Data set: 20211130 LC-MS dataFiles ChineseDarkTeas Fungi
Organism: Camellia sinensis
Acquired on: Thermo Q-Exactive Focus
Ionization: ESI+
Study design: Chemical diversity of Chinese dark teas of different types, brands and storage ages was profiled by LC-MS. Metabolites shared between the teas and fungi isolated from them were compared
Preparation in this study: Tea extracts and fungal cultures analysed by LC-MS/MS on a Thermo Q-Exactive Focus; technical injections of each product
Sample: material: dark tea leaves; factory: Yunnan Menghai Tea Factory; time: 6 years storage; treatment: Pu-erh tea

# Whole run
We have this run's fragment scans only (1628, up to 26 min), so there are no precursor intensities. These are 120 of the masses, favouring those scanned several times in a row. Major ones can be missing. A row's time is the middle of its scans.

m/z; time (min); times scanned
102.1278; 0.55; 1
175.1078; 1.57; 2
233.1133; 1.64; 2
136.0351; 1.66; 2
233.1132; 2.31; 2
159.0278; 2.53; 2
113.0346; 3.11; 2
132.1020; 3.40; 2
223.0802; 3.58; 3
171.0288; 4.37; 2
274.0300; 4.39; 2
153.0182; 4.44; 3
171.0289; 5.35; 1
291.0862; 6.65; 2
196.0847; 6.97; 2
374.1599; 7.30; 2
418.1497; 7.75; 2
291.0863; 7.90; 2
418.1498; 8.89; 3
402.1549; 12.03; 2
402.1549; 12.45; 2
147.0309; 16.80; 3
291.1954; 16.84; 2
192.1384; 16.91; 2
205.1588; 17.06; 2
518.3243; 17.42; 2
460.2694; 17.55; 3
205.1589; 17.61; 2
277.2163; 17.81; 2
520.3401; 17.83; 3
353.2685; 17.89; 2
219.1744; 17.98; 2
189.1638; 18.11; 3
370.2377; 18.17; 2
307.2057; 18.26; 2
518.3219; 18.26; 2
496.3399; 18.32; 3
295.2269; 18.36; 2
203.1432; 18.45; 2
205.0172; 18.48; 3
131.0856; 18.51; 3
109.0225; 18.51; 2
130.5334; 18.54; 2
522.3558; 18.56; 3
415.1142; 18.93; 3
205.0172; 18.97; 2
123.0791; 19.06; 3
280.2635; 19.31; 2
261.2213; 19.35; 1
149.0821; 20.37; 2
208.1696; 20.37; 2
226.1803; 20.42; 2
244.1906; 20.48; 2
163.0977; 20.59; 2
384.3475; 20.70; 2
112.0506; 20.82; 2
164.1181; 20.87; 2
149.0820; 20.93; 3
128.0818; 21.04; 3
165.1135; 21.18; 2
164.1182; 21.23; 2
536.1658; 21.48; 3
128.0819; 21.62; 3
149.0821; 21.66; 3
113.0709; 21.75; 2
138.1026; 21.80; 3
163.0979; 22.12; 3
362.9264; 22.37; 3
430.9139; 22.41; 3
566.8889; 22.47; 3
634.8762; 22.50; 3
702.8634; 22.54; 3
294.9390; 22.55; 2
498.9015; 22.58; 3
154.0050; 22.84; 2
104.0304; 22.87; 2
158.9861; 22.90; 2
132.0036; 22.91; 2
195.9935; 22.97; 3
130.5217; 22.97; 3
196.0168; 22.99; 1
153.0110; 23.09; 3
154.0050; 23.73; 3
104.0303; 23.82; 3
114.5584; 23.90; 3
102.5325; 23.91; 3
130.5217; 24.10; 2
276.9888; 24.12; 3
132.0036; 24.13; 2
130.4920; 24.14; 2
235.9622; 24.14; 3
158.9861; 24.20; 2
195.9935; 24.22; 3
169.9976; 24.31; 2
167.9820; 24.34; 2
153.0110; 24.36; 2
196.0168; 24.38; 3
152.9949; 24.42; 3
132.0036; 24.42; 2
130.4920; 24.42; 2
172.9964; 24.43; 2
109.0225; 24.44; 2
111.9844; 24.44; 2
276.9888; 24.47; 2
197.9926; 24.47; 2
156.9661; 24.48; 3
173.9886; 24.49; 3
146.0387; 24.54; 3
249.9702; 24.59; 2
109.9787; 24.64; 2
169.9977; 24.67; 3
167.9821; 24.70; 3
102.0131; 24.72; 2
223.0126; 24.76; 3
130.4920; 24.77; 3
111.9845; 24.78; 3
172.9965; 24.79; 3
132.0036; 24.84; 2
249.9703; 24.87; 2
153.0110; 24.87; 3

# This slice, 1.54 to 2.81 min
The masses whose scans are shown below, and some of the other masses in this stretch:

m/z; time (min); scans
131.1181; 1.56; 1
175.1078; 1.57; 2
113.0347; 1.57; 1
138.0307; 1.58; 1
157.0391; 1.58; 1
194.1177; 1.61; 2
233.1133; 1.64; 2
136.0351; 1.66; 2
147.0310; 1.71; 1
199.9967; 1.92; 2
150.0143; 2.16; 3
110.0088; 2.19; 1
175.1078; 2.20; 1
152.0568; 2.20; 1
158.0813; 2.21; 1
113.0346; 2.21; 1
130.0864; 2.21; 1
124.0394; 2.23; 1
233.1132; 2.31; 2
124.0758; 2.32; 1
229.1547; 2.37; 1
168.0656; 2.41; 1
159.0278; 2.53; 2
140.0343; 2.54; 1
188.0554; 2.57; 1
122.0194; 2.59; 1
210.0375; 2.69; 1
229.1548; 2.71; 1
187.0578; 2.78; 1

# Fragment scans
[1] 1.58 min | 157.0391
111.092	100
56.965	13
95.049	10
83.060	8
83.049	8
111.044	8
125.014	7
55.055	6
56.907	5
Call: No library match. No confident formula. Fragments with one fitting formula: 83.060 C4H7N2+, 83.049 C5H7O+.

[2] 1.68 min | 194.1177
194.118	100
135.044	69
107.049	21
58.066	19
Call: Tentatively (4-carboxyphenyl)methyl-trimethylazanium, C[N+](C)(C)Cc1ccc(C(=O)O)cc1 or a related isomer (C11H16NO2, [M]+).
Annotated peaks: 58.066 C3H8N+; 107.049 C7H7O+ (loss of C4H9NO); 135.044 C8H7O2+ (loss of C3H9N); 194.118 precursor
Ranked candidates for C11H16NO2 [M]+: 35% (4-carboxyphenyl)methyl-trimethylazanium, C[N+](C)(C)Cc1ccc(C(=O)O)cc1; 6% (3-carboxyphenyl)methyl-trimethylazanium, C[N+](C)(C)Cc1cccc(C(=O)O)c1; 59% other

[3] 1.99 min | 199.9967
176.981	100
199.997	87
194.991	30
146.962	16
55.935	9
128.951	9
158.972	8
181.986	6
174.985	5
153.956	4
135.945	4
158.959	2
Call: Likely inorganic or metal-containing ion.

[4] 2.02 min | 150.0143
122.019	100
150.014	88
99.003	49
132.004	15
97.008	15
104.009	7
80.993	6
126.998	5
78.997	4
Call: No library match. No confident formula. Precursor loses H2O to 132.004, CO to 122.019.

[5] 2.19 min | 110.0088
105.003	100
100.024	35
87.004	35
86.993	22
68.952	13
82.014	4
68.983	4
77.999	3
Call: Probably not a sample metabolite as such: magnesium adduct ion, MgC3H4NO2+.

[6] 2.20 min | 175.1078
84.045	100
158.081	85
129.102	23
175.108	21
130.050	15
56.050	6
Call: Likely Theanine, CCNC(=O)CCC(N)C(=O)O (C7H14N2O3, [M+H]+). Likely class: Carboxylic acids and derivatives.
Annotated peaks: 56.050 C3H6N+; 84.045 C4H6NO+ (loss of C3H9NO2); 129.102 C6H13N2O+ (loss of CH2O2); 130.050 C5H8NO3+ (loss of C2H7N); 158.081 C7H12NO3+ (loss of NH3); 175.108 precursor
Ranked candidates for C7H14N2O3 [M+H]+: 88% Theanine, CCNC(=O)CCC(N)C(=O)O; 12% other

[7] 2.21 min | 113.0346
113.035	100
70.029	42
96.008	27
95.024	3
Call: Likely Uracil, O=c1cc[nH]c(=O)[nH]1 or a close isomer (C4H4N2O2, [M+H]+). Likely class: Diazines.
Annotated peaks: 70.029 C3H4NO+ (loss of HNCO); 95.024 C4H3N2O+ (loss of H2O); 96.008 C4H2NO2+ (loss of NH3); 113.035 precursor
Ranked candidates for C4H4N2O2 [M+H]+: 49% Uracil, O=c1cc[nH]c(=O)[nH]1; 51% other

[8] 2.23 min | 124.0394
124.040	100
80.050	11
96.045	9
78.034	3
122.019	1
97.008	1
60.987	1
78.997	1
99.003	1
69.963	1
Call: Likely nicotinic acid, O=C(O)c1cccnc1 (C6H5NO2, [M+H]+). Likely class: Pyridines and derivatives.
Annotated peaks: 78.034 C5H4N+ (loss of CH2O2); 80.050 C5H6N+ (loss of CO2); 96.045 C5H6NO+ (loss of CO); 124.040 precursor
Ranked candidates for C6H5NO2 [M+H]+: 85% nicotinic acid, O=C(O)c1cccnc1; 15% other

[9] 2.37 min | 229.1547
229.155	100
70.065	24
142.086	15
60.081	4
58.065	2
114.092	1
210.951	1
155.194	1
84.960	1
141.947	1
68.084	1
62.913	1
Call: Tentatively Tmap, CC(C(=O)N1CCCC1C(=O)[O-])[N+](C)(C)C or a related isomer (C11H21N2O3, [M]+). Likely class: Carboxylic acids and derivatives.
Annotated peaks: 58.065 C3H8N+; 60.081 C3H10N+; 70.065 C4H8N+; 114.092 C6H12NO+; 142.086 C7H12NO2+ (loss of C4H9NO); 229.155 precursor
Ranked candidates for C11H20N2O3 [M]+: 39% Tmap, CC(C(=O)N1CCCC1C(=O)[O-])[N+](C)(C)C; 61% other

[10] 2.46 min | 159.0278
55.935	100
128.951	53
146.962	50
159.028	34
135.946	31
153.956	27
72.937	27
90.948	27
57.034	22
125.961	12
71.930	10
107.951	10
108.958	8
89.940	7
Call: Likely inorganic or metal-containing ion.

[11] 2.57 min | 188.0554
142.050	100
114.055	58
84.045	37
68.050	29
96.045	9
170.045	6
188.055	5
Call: [M+H]+ of C7H9NO5; best candidate, uncertain: 1-(carboxymethyl)-5-oxopyrrolidine-2-carboxylic acid, O=C(O)CN1C(=O)CCC1C(=O)O. Likely class: Carboxylic acids and derivatives.
Annotated peaks: 68.050 C4H6N+; 84.045 C4H6NO+; 96.045 C5H6NO+ (loss of C2H4O4); 114.055 C5H8NO2+ (loss of C2H2O3); 142.050 C6H8NO3+ (loss of CH2O2); 170.045 C7H8NO4+ (loss of H2O); 188.055 precursor
Ranked candidates for C7H9NO5 [M+H]+: 51% 1-(carboxymethyl)-5-oxopyrrolidine-2-carboxylic acid, O=C(O)CN1C(=O)CCC1C(=O)O; 4% O=C(O)C(=O)C1CNC(C(=O)O)C1 (in silico); 45% other

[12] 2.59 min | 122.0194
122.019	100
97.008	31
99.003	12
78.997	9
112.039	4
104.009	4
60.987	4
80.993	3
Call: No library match. No confident formula. Precursor loses H2O to 104.009.

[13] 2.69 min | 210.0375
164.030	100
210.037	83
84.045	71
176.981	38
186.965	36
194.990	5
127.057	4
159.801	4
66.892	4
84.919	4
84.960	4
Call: Ion formula C7H9NNaO5+; adduct and structure open. Another ion of the same compound would help confirm this.

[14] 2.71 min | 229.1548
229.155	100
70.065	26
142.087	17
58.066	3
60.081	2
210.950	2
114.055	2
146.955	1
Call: Tentatively Tmap, CC(C(=O)N1CCCC1C(=O)[O-])[N+](C)(C)C or a related isomer (C11H21N2O3, [M]+). Likely class: Carboxylic acids and derivatives.
Annotated peaks: 58.066 C3H8N+; 60.081 C3H10N+; 70.065 C4H8N+; 114.055 C5H8NO2+; 142.087 C7H12NO2+ (loss of C4H9NO); 229.155 precursor
Ranked candidates for C11H20N2O3 [M]+: 40% Tmap, CC(C(=O)N1CCCC1C(=O)[O-])[N+](C)(C)C; 60% other

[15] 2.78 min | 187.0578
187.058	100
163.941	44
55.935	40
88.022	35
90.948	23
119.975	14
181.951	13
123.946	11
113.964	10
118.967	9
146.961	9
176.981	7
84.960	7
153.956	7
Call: Likely inorganic or metal-containing ion.

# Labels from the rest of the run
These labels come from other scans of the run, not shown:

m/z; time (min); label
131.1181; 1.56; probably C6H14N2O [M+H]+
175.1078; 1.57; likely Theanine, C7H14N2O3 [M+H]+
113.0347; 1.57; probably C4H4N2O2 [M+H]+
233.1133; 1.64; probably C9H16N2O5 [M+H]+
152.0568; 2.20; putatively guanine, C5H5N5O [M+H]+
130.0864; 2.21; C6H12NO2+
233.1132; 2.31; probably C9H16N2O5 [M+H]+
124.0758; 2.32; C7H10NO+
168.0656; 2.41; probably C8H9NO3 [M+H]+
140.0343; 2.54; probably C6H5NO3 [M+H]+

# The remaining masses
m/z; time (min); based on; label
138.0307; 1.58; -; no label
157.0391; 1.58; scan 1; no label
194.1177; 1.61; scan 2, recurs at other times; tentatively (4-carboxyphenyl)methyl-trimethylazanium or an isomer, C11H16NO2 [M]+, usually a lab contaminant (perhaps background, or a peak's tail)
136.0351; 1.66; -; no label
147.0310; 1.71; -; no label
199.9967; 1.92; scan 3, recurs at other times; probably an inorganic or metal-containing ion (perhaps background, or a peak's tail)
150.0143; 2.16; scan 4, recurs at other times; no label (perhaps background, or a peak's tail)
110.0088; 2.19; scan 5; probably a magnesium adduct ion
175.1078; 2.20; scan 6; likely Theanine, C7H14N2O3 [M+H]+
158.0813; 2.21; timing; probably [M+H-NH3]+ of the molecule that gives 175.1078 (likely Theanine)
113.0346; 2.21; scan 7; likely Uracil or an isomer, C4H4N2O2 [M+H]+
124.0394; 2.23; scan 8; likely nicotinic acid, C6H5NO2 [M+H]+
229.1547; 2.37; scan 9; tentatively Tmap or an isomer, C11H21N2O3 [M]+
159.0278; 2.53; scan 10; probably an inorganic or metal-containing ion
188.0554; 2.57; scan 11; tentatively 1-(carboxymethyl)-5-oxopyrrolidine-2-carboxylic acid, C7H9NO5 [M+H]+
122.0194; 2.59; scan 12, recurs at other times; no label (perhaps background, or a peak's tail)
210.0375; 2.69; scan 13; probably C7H9NNaO5+
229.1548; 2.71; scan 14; tentatively Tmap or an isomer, C11H21N2O3 [M]+
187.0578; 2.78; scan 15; probably an inorganic or metal-containing ion

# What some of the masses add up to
- At 2.20 min, 2 masses probably come from one molecule, likely Theanine (C7H14N2O3): 175.1078 [M+H]+ and 158.0813 [M+H-NH3]+.